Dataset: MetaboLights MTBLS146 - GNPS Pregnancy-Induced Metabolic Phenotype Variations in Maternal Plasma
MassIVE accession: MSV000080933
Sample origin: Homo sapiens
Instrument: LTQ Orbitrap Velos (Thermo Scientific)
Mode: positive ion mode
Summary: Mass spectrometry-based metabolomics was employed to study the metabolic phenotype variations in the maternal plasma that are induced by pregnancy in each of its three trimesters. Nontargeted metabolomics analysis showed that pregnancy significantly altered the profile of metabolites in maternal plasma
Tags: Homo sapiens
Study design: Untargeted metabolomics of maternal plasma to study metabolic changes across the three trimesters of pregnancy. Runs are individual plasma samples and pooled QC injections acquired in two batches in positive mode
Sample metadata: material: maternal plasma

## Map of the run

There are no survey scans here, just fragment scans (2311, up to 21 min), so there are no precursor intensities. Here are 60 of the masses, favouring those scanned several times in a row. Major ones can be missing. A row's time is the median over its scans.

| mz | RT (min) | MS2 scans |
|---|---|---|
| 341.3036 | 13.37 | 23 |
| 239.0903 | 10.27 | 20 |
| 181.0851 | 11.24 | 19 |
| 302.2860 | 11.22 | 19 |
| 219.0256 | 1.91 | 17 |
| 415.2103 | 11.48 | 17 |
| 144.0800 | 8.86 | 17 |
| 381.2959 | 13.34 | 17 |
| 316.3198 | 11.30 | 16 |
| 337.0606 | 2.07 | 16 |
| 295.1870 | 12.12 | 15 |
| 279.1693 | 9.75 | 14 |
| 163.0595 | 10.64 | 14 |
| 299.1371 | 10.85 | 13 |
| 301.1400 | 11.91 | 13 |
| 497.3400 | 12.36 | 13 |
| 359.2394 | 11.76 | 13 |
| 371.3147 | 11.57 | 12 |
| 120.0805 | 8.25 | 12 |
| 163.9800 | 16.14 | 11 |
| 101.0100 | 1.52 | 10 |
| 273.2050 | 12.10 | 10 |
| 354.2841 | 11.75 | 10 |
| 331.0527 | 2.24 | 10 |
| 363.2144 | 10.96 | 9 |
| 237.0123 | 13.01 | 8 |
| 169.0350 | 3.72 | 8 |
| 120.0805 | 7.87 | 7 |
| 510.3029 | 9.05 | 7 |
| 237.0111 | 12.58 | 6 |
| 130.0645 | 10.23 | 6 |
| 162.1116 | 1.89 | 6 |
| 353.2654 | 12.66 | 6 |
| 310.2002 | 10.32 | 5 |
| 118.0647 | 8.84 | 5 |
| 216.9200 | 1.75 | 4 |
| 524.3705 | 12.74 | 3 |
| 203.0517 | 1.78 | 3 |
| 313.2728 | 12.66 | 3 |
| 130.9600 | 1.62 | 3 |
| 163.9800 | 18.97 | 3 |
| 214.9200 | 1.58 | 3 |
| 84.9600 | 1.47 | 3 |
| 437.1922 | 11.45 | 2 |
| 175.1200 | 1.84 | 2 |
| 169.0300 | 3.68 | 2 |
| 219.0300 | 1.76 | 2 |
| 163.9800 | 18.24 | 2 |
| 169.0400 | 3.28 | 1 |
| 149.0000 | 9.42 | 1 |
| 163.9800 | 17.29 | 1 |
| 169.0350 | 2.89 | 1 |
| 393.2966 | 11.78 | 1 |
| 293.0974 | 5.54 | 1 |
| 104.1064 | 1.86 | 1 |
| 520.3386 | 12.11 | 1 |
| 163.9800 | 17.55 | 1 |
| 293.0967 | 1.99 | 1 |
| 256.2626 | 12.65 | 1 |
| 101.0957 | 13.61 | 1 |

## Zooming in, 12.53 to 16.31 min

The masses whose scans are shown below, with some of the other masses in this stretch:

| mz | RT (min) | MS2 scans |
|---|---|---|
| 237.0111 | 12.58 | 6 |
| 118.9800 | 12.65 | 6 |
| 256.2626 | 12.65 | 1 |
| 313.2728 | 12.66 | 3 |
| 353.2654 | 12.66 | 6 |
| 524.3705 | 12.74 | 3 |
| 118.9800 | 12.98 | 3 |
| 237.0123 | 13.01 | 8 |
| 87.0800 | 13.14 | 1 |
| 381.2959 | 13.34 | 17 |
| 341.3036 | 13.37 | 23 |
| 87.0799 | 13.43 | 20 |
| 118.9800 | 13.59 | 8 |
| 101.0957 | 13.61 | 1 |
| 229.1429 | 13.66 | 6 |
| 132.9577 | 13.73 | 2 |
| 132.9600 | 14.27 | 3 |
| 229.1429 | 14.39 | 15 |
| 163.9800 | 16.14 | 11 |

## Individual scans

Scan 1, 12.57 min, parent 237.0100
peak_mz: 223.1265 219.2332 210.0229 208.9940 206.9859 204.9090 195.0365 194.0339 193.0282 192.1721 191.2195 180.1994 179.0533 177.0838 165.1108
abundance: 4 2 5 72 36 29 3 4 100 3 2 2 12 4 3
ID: Likely inorganic or metal-containing ion. This scan alone may not settle the call. (p = 0.74)

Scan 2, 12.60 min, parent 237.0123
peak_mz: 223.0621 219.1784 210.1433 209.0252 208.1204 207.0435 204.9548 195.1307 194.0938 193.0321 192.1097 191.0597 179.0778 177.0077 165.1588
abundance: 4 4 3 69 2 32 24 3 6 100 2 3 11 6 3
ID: Likely inorganic or metal-containing ion. This scan alone may not settle the call. (p = 0.74)

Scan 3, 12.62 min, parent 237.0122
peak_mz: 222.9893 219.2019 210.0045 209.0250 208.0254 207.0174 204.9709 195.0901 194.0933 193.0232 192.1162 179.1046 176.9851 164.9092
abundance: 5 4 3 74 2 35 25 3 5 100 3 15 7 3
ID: Likely inorganic or metal-containing ion. This scan alone may not settle the call. (p = 0.60)

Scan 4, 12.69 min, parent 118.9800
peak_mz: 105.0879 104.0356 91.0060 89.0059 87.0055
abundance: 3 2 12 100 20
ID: Likely inorganic or metal-containing ion. This scan alone may not settle the call. (p = 0.78)

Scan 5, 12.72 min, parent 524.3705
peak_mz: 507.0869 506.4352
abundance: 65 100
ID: Ion formula probably C26H55NO7P+. Much of the strong signal is not assigned to this ion.

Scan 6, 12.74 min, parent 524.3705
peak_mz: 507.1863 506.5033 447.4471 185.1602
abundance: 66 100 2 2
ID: Ion formula probably C26H55NO7P+. This scan alone may not settle the call. Much of the strong signal is not assigned to this ion.

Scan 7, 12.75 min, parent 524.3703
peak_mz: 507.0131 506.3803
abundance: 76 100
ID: Ion formula probably C26H55NO7P+. This scan alone may not settle the call. Much of the strong signal is not assigned to this ion.

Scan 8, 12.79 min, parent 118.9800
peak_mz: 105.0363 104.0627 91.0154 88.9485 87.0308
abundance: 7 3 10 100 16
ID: Likely inorganic or metal-containing ion. This scan alone may not settle the call. (p = 0.78)

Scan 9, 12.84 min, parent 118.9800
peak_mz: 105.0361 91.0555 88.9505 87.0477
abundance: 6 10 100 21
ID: Likely inorganic or metal-containing ion. This scan alone may not settle the call. (p = 0.78)

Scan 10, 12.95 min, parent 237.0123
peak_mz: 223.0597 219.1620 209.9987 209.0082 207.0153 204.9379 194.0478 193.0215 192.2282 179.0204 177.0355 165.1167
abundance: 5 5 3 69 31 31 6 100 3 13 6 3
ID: Likely inorganic or metal-containing ion. This scan alone may not settle the call. (p = 0.77)

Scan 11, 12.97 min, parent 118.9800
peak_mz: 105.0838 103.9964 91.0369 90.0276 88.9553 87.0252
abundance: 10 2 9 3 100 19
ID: Likely inorganic or metal-containing ion. This scan alone may not settle the call. (p = 0.78)

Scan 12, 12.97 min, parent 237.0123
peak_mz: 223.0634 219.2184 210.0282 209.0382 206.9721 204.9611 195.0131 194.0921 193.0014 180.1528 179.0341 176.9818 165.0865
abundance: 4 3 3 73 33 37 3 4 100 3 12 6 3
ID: Likely inorganic or metal-containing ion. This scan alone may not settle the call. (p = 0.75)

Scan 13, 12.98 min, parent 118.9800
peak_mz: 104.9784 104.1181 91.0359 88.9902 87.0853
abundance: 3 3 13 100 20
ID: Likely inorganic or metal-containing ion. This scan alone may not settle the call. (p = 0.78)

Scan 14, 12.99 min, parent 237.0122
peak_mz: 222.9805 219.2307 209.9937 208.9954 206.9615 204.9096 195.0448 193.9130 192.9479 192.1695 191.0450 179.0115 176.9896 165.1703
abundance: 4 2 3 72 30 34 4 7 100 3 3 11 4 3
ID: Likely inorganic or metal-containing ion. This scan alone may not settle the call. (p = 0.78)

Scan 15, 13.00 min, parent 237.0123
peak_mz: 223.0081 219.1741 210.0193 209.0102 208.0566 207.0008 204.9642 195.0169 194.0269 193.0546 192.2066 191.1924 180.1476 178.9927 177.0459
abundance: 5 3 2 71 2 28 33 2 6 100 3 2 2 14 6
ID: Likely inorganic or metal-containing ion. This scan alone may not settle the call. (p = 0.78)

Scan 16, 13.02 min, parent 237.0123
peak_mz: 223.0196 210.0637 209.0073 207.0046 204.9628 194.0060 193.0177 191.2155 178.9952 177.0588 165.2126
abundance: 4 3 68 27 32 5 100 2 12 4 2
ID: Likely inorganic or metal-containing ion. This scan alone may not settle the call. (p = 0.78)

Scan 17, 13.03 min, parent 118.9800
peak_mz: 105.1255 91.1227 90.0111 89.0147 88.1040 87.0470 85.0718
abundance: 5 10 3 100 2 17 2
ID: Likely inorganic or metal-containing ion. This scan alone may not settle the call. (p = 0.78)

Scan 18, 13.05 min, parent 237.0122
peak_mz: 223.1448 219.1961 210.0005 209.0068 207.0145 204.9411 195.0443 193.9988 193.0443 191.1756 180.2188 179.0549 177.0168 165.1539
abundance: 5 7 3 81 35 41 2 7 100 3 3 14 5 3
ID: Likely inorganic or metal-containing ion. This scan alone may not settle the call. (p = 0.78)

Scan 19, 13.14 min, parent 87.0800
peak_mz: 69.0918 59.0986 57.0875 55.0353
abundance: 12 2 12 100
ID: Ion formula probably C5H11O+. Much of the strong signal is not assigned to this ion.

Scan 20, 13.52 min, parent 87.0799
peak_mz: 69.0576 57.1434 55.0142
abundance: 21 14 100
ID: Ion formula probably C5H11O+. This scan alone may not settle the call. Much of the strong signal is not assigned to this ion.

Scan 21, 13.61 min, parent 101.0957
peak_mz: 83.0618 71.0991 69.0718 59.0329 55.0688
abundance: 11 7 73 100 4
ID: Ion formula probably C6H13O+. This scan alone may not settle the call. Much of the strong signal is not assigned to this ion.

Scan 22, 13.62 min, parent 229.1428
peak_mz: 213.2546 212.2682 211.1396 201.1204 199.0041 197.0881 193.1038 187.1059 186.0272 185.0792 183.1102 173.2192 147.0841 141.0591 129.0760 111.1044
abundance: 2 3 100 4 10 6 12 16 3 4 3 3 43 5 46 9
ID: The ion is C12H21O4+. This scan alone may not settle the call. Much of the strong signal is not assigned to this ion.

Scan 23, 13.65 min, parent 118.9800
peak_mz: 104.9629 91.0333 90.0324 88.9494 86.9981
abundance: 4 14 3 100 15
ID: Likely inorganic or metal-containing ion. This scan alone may not settle the call. (p = 0.78)

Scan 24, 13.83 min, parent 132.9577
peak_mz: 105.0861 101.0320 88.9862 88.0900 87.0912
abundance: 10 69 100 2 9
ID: Likely inorganic or metal-containing ion. This scan alone may not settle the call. (p = 0.66)

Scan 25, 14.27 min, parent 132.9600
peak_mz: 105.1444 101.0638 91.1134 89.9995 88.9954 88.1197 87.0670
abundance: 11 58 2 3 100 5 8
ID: Likely inorganic or metal-containing ion. This scan alone may not settle the call. (p = 0.78)

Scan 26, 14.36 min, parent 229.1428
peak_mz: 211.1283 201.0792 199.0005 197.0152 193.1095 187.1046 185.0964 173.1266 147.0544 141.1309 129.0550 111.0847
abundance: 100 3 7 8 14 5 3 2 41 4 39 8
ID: Ion formula probably C12H21O4+. This scan alone may not settle the call.

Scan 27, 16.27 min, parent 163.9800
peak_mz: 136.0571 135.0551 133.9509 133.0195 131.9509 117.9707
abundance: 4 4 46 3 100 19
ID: Likely inorganic or metal-containing ion. This scan alone may not settle the call. (p = 0.78)

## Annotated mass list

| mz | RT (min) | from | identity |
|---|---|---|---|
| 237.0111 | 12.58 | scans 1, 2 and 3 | probably an inorganic or metal-containing ion |
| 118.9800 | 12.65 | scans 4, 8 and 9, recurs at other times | probably an inorganic or metal-containing ion (perhaps background, or a peak's tail) |
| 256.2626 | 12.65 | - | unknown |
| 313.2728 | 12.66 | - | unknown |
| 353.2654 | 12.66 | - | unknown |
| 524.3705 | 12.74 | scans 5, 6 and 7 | tentatively C26H55NO7P+ (the spectrum may be mixed) |
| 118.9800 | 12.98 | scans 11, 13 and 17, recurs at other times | probably an inorganic or metal-containing ion (perhaps background, or a peak's tail) |
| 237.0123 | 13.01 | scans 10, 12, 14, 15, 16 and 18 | probably an inorganic or metal-containing ion |
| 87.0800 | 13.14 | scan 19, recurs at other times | tentatively C5H11O+ (the spectrum may be mixed) (perhaps background, or a peak's tail) |
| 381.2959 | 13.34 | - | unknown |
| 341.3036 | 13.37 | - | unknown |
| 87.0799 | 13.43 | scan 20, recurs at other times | tentatively C5H11O+ (the spectrum may be mixed) (perhaps background, or a peak's tail) |
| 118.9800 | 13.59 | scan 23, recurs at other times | probably an inorganic or metal-containing ion (perhaps background, or a peak's tail) |
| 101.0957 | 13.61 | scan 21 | tentatively C6H13O+ (the spectrum may be mixed) |
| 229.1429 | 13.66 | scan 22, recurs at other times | probably C12H21O4+ (the spectrum may be mixed) (perhaps background, or a peak's tail) |
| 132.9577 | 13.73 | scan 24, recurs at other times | probably an inorganic or metal-containing ion (perhaps background, or a peak's tail) |
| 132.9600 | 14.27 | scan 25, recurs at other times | probably an inorganic or metal-containing ion (perhaps background, or a peak's tail) |
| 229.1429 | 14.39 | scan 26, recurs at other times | tentatively C12H21O4+ (perhaps background, or a peak's tail) |
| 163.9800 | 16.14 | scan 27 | probably an inorganic or metal-containing ion |